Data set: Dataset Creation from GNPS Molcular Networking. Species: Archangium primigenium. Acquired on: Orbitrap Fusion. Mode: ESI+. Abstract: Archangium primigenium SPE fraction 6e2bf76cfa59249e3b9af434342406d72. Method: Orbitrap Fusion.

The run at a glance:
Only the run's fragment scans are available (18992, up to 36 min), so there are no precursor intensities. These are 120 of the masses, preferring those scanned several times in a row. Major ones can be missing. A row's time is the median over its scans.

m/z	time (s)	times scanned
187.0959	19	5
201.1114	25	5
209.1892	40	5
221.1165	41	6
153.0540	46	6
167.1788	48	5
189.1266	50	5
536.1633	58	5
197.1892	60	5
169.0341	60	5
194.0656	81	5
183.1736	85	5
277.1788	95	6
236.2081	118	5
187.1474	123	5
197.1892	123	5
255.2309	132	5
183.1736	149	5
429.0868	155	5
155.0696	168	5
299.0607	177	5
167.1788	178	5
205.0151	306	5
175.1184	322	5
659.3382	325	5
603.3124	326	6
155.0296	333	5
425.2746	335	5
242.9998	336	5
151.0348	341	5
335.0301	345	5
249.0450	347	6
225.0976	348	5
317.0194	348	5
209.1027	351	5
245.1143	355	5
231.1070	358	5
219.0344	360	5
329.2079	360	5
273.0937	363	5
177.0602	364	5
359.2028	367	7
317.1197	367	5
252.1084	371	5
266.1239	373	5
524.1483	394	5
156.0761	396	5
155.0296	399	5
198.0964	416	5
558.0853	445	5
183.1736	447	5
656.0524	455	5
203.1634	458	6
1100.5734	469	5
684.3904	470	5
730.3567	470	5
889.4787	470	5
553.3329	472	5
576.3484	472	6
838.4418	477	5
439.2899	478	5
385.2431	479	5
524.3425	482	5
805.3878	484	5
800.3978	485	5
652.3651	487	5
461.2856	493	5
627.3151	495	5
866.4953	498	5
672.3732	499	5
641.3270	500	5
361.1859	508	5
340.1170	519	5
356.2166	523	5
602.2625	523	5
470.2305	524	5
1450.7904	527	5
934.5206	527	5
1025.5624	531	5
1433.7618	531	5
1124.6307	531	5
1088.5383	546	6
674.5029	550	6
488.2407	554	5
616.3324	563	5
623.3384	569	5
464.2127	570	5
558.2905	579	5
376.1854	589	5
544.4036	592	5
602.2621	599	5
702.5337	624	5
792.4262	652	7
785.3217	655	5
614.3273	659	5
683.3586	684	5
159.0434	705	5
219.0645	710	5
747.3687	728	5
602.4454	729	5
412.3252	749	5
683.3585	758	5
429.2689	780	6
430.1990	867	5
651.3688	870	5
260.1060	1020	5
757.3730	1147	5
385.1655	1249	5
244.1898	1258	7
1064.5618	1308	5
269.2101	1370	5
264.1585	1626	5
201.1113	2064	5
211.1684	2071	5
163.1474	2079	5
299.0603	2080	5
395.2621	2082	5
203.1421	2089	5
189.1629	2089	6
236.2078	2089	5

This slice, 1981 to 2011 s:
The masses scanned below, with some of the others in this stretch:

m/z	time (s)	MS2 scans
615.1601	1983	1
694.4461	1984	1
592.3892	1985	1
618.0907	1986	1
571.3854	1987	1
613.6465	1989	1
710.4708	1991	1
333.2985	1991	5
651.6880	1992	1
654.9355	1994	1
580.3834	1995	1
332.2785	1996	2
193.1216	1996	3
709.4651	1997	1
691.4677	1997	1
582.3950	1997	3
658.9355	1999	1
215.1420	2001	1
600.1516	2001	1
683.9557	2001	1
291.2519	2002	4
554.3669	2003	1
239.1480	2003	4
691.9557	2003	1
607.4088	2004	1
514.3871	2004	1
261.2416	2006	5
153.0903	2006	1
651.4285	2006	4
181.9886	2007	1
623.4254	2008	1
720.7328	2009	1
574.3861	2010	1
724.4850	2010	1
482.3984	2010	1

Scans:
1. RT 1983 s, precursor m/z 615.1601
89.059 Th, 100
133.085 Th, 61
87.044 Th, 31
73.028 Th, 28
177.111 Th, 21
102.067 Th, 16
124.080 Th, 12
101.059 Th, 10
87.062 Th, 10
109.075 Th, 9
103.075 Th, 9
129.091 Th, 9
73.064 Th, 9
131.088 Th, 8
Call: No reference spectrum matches. Ranked ion formulas (unconfirmed): C35H28NaO9+ 0.17. By mass alone: 133.085 C6H13O3+, 129.091 C7H13O2+, 103.075 C5H11O2+, 101.059 C5H9O2+, 89.059 C4H9O2+, 87.044 C4H7O2+, 73.064 C4H9O+, 73.028 C3H5O2+. Possible markers: 133.085 (polyethylene glycol unit), 89.059 (polyethylene glycol unit).

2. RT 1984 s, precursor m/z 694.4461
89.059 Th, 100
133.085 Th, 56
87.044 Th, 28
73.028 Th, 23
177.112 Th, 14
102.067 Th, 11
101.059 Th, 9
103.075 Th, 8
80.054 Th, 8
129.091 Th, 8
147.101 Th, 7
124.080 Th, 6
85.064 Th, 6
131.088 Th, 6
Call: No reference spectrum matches. Formula: undetermined. By mass alone: 147.101 C7H15O3+, 133.085 C6H13O3+, 129.091 C7H13O2+, 103.075 C5H11O2+, 101.059 C5H9O2+, 89.059 C4H9O2+, 87.044 C4H7O2+, 85.064 C5H9O+, 73.028 C3H5O2+. Possible markers: 133.085 (polyethylene glycol unit), 89.059 (polyethylene glycol unit).

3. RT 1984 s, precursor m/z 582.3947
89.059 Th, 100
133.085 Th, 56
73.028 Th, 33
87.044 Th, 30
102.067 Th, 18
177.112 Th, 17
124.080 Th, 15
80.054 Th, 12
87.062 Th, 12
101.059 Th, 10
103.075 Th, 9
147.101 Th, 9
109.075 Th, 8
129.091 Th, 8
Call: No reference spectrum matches. Formula: undetermined. By mass alone: 147.101 C7H15O3+, 133.085 C6H13O3+, 129.091 C7H13O2+, 103.075 C5H11O2+, 101.059 C5H9O2+, 89.059 C4H9O2+, 87.044 C4H7O2+, 73.028 C3H5O2+. Possible markers: 133.085 (polyethylene glycol unit), 89.059 (polyethylene glycol unit).

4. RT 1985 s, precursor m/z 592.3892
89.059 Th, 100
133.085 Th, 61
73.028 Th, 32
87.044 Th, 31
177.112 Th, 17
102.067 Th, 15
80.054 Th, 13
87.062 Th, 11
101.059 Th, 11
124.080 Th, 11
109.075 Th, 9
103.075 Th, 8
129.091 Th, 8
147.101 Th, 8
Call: C26H58NO13+; most likely C26H54O13 as [M+NH4]+. No structure assigned. (p = 0.79).
Peaks:
73.028 = C3H5O2+
87.044 = C4H7O2+
89.059 = C4H9O2+
101.059 = C5H9O2+
103.075 = C5H11O2+
129.091 = C7H13O2+
133.085 = C6H13O3+
147.101 = C7H15O3+
177.112 = C8H17O4+

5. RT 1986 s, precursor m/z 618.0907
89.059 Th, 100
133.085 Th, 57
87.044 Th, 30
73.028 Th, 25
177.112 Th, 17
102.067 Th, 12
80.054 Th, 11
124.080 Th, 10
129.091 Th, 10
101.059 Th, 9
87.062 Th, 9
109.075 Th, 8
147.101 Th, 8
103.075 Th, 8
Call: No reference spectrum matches. Ranked ion formulas (unconfirmed): C23H24NO19+ 0.53. If C23H24NO19+: fragment formulas: 147.101 C7H15O3+, 133.085 C6H13O3+, 129.091 C7H13O2+, 103.075 C5H11O2+, 101.059 C5H9O2+, 89.059 C4H9O2+, 87.044 C4H7O2+, 73.028 C3H5O2+.

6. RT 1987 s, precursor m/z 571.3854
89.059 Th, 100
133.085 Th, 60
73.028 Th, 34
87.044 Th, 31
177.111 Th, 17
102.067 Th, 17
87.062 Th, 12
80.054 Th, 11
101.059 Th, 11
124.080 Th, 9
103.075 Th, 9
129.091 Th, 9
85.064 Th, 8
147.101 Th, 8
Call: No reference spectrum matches. Formula: undetermined. By mass alone: 147.101 C7H15O3+, 133.085 C6H13O3+, 129.091 C7H13O2+, 103.075 C5H11O2+, 101.059 C5H9O2+, 89.059 C4H9O2+, 87.044 C4H7O2+, 85.064 C5H9O+, 73.028 C3H5O2+. Possible markers: 133.085 (polyethylene glycol unit), 89.059 (polyethylene glycol unit).

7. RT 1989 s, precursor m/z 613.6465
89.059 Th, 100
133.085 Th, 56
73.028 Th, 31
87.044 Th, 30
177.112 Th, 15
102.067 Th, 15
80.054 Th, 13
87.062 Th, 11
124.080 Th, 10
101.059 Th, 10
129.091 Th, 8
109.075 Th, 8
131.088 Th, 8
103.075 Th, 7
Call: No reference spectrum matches. Formula: undetermined. By mass alone: 133.085 C6H13O3+, 129.091 C7H13O2+, 103.075 C5H11O2+, 101.059 C5H9O2+, 89.059 C4H9O2+, 87.044 C4H7O2+, 73.028 C3H5O2+. Possible markers: 133.085 (polyethylene glycol unit), 89.059 (polyethylene glycol unit).

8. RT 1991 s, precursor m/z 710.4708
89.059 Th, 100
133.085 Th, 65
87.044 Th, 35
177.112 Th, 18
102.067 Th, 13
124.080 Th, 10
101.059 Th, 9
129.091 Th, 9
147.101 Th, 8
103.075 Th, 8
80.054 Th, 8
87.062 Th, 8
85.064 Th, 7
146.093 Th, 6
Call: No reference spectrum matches. Formula: undetermined. By mass alone: 147.101 C7H15O3+, 133.085 C6H13O3+, 129.091 C7H13O2+, 103.075 C5H11O2+, 101.059 C5H9O2+, 89.059 C4H9O2+, 87.044 C4H7O2+, 85.064 C5H9O+. Possible markers: 133.085 (polyethylene glycol unit), 89.059 (polyethylene glycol unit).

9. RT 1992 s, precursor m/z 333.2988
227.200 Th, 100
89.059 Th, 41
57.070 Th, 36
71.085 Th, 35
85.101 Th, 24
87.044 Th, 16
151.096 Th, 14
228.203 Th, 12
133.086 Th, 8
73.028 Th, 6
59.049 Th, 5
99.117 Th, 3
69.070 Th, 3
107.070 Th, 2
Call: The ion is C19H41O4+. (p = 0.98). Likely class: Organooxygen compounds.
Peaks:
57.070 = C4H9+
59.049 = C3H7O+
71.085 = C5H11+
73.028 = C3H5O2+
85.101 = C6H13+
87.044 = C4H7O2+
151.096 = C6H15O4+

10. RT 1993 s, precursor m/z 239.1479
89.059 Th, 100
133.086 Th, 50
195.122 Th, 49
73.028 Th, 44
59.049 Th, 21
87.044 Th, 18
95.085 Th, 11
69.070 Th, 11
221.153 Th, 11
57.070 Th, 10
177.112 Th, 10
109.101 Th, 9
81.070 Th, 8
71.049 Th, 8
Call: Tentatively pentaethylene glycol, OCCOCCOCCOCCOCCO or a related isomer (C10H22O6, [M+H]+). (p = 0.56). Likely class: Organooxygen compounds.
Peaks:
57.070 = C4H9+
59.049 = C3H7O+
69.070 = C5H9+
71.049 = C4H7O+
73.028 = C3H5O2+
81.070 = C6H9+
87.044 = C4H7O2+
89.059 = C4H9O2+
95.085 = C7H11+
109.101 = C8H13+
133.086 = C6H13O3+
177.112 = C8H17O4+ (C2H6O2 lost)
195.122 = C8H19O5+ (C2H4O lost)
Possible structures for C10H22O6 [M+H]+ (probability):
0.42 pentaethylene glycol, OCCOCCOCCOCCOCCO
0.58 not listed

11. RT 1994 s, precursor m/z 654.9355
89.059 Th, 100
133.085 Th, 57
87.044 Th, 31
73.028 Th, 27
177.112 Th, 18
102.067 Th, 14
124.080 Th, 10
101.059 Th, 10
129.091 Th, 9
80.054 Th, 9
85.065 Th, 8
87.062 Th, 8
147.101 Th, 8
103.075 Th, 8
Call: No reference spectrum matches. Formula: undetermined. By mass alone: 147.101 C7H15O3+, 133.085 C6H13O3+, 129.091 C7H13O2+, 103.075 C5H11O2+, 101.059 C5H9O2+, 89.059 C4H9O2+, 87.044 C4H7O2+, 85.065 C5H9O+, 73.028 C3H5O2+. Possible markers: 133.085 (polyethylene glycol unit), 89.059 (polyethylene glycol unit).

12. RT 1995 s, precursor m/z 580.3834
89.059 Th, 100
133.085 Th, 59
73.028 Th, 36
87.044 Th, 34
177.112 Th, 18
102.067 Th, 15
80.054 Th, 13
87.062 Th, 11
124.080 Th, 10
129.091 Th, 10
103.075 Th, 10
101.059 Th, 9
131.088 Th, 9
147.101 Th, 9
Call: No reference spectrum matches. Formula: undetermined. By mass alone: 147.101 C7H15O3+, 133.085 C6H13O3+, 129.091 C7H13O2+, 103.075 C5H11O2+, 101.059 C5H9O2+, 89.059 C4H9O2+, 87.044 C4H7O2+, 73.028 C3H5O2+. Possible markers: 133.085 (polyethylene glycol unit), 89.059 (polyethylene glycol unit).

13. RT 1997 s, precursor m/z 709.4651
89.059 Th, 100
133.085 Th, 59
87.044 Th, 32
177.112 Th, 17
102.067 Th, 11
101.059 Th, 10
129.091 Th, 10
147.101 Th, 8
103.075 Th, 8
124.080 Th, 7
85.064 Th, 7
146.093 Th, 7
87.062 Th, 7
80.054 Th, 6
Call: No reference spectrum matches. Formula: undetermined. By mass alone: 147.101 C7H15O3+, 133.085 C6H13O3+, 129.091 C7H13O2+, 103.075 C5H11O2+, 101.059 C5H9O2+, 89.059 C4H9O2+, 87.044 C4H7O2+, 85.064 C5H9O+. Possible markers: 133.085 (polyethylene glycol unit), 89.059 (polyethylene glycol unit).

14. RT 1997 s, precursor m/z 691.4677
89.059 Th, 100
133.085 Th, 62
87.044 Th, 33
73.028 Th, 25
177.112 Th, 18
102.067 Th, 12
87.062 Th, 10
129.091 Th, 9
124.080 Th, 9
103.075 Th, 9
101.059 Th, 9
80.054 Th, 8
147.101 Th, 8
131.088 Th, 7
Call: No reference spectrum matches. Formula: undetermined. By mass alone: 147.101 C7H15O3+, 133.085 C6H13O3+, 129.091 C7H13O2+, 103.075 C5H11O2+, 101.059 C5H9O2+, 89.059 C4H9O2+, 87.044 C4H7O2+, 73.028 C3H5O2+. Possible markers: 133.085 (polyethylene glycol unit), 89.059 (polyethylene glycol unit).

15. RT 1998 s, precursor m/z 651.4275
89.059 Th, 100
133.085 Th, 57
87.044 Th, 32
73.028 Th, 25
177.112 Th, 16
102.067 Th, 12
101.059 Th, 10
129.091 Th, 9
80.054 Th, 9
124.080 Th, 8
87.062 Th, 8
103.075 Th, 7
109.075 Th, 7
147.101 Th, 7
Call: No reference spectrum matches. Formula: undetermined. By mass alone: 147.101 C7H15O3+, 133.085 C6H13O3+, 129.091 C7H13O2+, 103.075 C5H11O2+, 101.059 C5H9O2+, 89.059 C4H9O2+, 87.044 C4H7O2+, 73.028 C3H5O2+. Possible markers: 133.085 (polyethylene glycol unit), 89.059 (polyethylene glycol unit).

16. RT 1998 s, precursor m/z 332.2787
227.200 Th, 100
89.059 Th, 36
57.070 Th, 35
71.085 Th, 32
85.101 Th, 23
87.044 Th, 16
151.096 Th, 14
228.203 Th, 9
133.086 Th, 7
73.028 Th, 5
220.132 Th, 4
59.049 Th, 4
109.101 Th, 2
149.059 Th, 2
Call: Best ion formula, uncertain: C18H38NO4+. (p = 0.55).
Peaks:
57.070 = C4H9+
71.085 = C5H11+
73.028 = C3H5O2+
85.101 = C6H13+
87.044 = C4H7O2+
151.096 = C6H15O4+
227.200 = C14H27O2+

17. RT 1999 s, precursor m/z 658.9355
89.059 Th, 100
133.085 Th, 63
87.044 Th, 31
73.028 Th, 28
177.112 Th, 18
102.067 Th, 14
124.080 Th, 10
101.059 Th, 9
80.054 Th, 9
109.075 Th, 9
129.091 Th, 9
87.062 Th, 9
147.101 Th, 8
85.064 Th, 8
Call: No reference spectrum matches. Formula: undetermined. By mass alone: 147.101 C7H15O3+, 133.085 C6H13O3+, 129.091 C7H13O2+, 101.059 C5H9O2+, 89.059 C4H9O2+, 87.044 C4H7O2+, 85.064 C5H9O+, 73.028 C3H5O2+. Possible markers: 133.085 (polyethylene glycol unit), 89.059 (polyethylene glycol unit).

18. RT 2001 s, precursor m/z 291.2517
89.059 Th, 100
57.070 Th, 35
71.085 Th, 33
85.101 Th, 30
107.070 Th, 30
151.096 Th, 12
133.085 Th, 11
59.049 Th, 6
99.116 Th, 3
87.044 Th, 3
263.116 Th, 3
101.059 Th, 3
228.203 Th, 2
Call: Tentatively 2-[2-(2-decoxyethoxy)ethoxy]ethanol, CCCCCCCCCCOCCOCCOCCO or a related isomer (C16H34O4, [M+H]+). (p = 0.55). Likely class: Organooxygen compounds.
Peaks:
57.070 = C4H9+
59.049 = C3H7O+
71.085 = C5H11+
85.101 = C6H13+
107.070 = C4H11O3+
151.096 = C6H15O4+

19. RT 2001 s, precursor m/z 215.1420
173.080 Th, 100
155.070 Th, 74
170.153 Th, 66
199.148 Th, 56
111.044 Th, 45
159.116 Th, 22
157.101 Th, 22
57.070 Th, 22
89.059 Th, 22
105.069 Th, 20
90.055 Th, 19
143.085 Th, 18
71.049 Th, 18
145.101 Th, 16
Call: The ion is C15H19O+. This ion alone may not settle the call. Some main peaks are unassigned, so the spectrum may be mixed.

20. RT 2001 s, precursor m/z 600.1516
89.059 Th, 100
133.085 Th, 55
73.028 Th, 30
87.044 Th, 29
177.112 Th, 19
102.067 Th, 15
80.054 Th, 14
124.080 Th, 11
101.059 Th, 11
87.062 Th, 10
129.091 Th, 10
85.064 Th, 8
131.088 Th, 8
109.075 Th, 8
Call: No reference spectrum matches. Ranked ion formulas (unconfirmed): C29H30NO11S+ 0.11. By mass alone: 133.085 C6H13O3+, 129.091 C7H13O2+, 101.059 C5H9O2+, 89.059 C4H9O2+, 87.044 C4H7O2+, 85.064 C5H9O+, 73.028 C3H5O2+. Possible markers: 133.085 (polyethylene glycol unit), 89.059 (polyethylene glycol unit).

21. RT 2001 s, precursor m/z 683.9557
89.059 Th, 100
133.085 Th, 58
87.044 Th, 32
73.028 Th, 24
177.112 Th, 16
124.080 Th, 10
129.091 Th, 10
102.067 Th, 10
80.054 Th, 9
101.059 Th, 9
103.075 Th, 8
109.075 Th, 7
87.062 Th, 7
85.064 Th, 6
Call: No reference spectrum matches. Formula: undetermined. By mass alone: 133.085 C6H13O3+, 129.091 C7H13O2+, 103.075 C5H11O2+, 101.059 C5H9O2+, 89.059 C4H9O2+, 87.044 C4H7O2+, 85.064 C5H9O+, 73.028 C3H5O2+. Possible markers: 133.085 (polyethylene glycol unit), 89.059 (polyethylene glycol unit).

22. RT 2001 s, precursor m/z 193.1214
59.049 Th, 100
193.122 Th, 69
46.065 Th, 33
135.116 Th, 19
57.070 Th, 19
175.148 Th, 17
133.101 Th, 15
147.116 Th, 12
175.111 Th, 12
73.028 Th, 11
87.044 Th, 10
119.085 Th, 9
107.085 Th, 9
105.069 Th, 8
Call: C12H17O2+; most likely C12H16O2 as [M+H]+. No structure assigned. (p = 0.87).
Peaks:
57.070 = C4H9+
59.049 = C3H7O+
73.028 = C3H5O2+
87.044 = C4H7O2+
105.069 = C8H9+ (C4H8O2 lost)
107.085 = C8H11+ (C4H6O2 lost)
119.085 = C9H11+ (C3H6O2 lost)
133.101 = C10H13+ (C2H4O2 lost)
135.116 = C10H15+ (C2H2O2 lost)
147.116 = C11H15+ (CH2O2 lost)
175.111 = C12H15O+ (H2O lost)
193.122 = C12H17O2+ (precursor)

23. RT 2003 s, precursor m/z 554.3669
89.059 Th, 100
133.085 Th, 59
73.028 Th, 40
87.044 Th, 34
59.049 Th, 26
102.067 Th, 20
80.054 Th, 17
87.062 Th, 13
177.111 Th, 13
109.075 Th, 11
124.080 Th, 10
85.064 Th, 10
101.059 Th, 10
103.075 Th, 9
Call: Best ion formula, uncertain: C30H52NO8+. (p = 0.53).
Peaks:
59.049 = C3H7O+
73.028 = C3H5O2+
85.064 = C5H9O+
87.044 = C4H7O2+
101.059 = C5H9O2+
103.075 = C5H11O2+

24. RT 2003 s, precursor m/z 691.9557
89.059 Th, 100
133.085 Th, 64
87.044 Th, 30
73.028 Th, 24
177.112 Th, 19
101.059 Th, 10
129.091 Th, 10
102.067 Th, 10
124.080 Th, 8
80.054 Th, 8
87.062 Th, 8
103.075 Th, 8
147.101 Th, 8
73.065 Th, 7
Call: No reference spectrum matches. Formula: undetermined. By mass alone: 147.101 C7H15O3+, 133.085 C6H13O3+, 129.091 C7H13O2+, 103.075 C5H11O2+, 101.059 C5H9O2+, 89.059 C4H9O2+, 87.044 C4H7O2+, 73.065 C4H9O+, 73.028 C3H5O2+. Possible markers: 133.085 (polyethylene glycol unit), 89.059 (polyethylene glycol unit).

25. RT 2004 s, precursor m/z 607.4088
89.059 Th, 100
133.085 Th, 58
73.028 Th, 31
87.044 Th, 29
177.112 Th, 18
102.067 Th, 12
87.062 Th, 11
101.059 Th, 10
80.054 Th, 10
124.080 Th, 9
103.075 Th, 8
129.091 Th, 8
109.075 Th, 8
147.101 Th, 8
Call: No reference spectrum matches. Formula: undetermined. By mass alone: 147.101 C7H15O3+, 133.085 C6H13O3+, 129.091 C7H13O2+, 103.075 C5H11O2+, 101.059 C5H9O2+, 89.059 C4H9O2+, 87.044 C4H7O2+, 73.028 C3H5O2+. Possible markers: 133.085 (polyethylene glycol unit), 89.059 (polyethylene glycol unit).

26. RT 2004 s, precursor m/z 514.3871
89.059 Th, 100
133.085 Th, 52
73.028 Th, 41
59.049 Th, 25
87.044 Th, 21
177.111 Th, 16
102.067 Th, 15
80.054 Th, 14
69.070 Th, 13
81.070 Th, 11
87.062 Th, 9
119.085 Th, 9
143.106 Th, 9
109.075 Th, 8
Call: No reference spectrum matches. Formula: undetermined. By mass alone: 143.106 C8H15O2+, 133.085 C6H13O3+, 119.085 C9H11+, 89.059 C4H9O2+, 87.044 C4H7O2+, 81.070 C6H9+, 73.028 C3H5O2+, 69.070 C5H9+, 59.049 C3H7O+. Possible markers: 133.085 (polyethylene glycol unit), 89.059 (polyethylene glycol unit).

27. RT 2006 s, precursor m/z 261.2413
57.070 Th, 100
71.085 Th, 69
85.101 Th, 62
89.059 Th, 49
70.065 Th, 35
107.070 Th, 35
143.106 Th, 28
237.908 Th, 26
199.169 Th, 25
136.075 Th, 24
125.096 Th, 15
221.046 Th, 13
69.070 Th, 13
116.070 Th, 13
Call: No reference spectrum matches. Formula: undetermined. By mass alone: 107.070 C4H11O3+, 89.059 C4H9O2+, 85.101 C6H13+, 71.085 C5H11+, 57.070 C4H9+. Possible markers: 89.059 (polyethylene glycol unit).

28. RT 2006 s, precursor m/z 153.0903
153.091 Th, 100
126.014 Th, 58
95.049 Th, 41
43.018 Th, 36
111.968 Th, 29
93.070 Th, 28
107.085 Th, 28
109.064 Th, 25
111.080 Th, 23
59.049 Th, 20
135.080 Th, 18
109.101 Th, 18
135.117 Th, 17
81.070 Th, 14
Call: C9H13O2+; most likely C9H12O2 as [M+H]+. No structure assigned. (p = 0.94).
Peaks:
43.018 = C2H3O+
59.049 = C3H7O+ (C6H6O lost)
81.070 = C6H9+ (C3H4O2 lost)
93.070 = C7H9+ (C2H4O2 lost)
95.049 = C6H7O+ (C3H6O lost)
107.085 = C8H11+ (CH2O2 lost)
109.064 = C7H9O+ (C2H4O lost)
109.101 = C8H13+ (CO2 lost)
111.080 = C7H11O+ (C2H2O lost)
135.080 = C9H11O+ (H2O lost)
153.091 = C9H13O2+ (precursor)

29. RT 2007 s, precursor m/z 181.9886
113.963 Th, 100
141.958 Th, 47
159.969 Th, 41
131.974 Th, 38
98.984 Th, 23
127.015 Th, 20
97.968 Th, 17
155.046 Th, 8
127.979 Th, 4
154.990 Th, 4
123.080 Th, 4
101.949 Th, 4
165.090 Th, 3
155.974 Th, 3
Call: Likely inorganic or metal-containing ion. (p = 0.80)

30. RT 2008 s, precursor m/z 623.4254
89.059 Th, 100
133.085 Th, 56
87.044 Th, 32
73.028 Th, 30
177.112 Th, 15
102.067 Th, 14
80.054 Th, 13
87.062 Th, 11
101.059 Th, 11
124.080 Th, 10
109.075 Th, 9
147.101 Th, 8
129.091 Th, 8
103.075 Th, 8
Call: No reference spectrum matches. Ranked ion formulas (unconfirmed): C34H59N2O8+ 0.08. By mass alone: 147.101 C7H15O3+, 133.085 C6H13O3+, 129.091 C7H13O2+, 103.075 C5H11O2+, 101.059 C5H9O2+, 89.059 C4H9O2+, 87.044 C4H7O2+, 73.028 C3H5O2+. Possible markers: 133.085 (polyethylene glycol unit), 89.059 (polyethylene glycol unit).

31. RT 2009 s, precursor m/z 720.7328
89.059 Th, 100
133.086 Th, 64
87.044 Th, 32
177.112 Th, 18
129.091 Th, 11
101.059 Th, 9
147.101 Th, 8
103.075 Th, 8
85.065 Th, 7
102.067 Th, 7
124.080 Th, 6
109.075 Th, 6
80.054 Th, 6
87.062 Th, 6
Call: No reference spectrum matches. Formula: undetermined. By mass alone: 147.101 C7H15O3+, 133.086 C6H13O3+, 129.091 C7H13O2+, 103.075 C5H11O2+, 101.059 C5H9O2+, 89.059 C4H9O2+, 87.044 C4H7O2+, 85.065 C5H9O+. Possible markers: 133.086 (polyethylene glycol unit), 89.059 (polyethylene glycol unit).

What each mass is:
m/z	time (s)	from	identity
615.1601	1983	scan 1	not assigned
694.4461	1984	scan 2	not assigned
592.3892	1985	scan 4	probably C26H54O13 [M+NH4]+
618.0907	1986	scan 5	not assigned
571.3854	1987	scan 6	not assigned
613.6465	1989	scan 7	not assigned
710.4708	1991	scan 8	not assigned
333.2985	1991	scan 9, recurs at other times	C19H41O4+ (perhaps background, or a peak's tail)
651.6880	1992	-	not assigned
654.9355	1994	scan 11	not assigned
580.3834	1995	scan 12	not assigned
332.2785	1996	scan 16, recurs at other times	tentatively C18H38NO4+ (perhaps background, or a peak's tail)
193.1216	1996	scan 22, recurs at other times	probably C12H16O2 [M+H]+ (perhaps background, or a peak's tail)
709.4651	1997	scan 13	not assigned
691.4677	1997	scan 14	not assigned
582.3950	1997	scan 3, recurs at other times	not assigned (perhaps background, or a peak's tail)
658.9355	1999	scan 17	not assigned
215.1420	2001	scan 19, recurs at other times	probably C15H19O+ (the spectrum may be mixed) (perhaps background, or a peak's tail)
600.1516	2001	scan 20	not assigned
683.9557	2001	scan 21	not assigned
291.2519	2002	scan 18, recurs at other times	tentatively 2-[2-(2-decoxyethoxy)ethoxy]ethanol or an isomer, C16H34O4 [M+H]+, usually a lab contaminant (perhaps background, or a peak's tail)
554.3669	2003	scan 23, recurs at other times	tentatively C30H52NO8+ (perhaps background, or a peak's tail)
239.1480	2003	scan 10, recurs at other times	tentatively pentaethylene glycol or an isomer, C10H22O6 [M+H]+, usually a lab contaminant (perhaps background, or a peak's tail)
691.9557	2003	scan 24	not assigned
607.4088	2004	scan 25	not assigned
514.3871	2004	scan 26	not assigned
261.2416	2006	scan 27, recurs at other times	not assigned (perhaps background, or a peak's tail)
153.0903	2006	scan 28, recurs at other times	probably C9H12O2 [M+H]+ (perhaps background, or a peak's tail)
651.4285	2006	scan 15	not assigned
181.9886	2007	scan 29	probably an inorganic or metal-containing ion
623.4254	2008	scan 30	not assigned
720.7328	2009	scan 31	not assigned
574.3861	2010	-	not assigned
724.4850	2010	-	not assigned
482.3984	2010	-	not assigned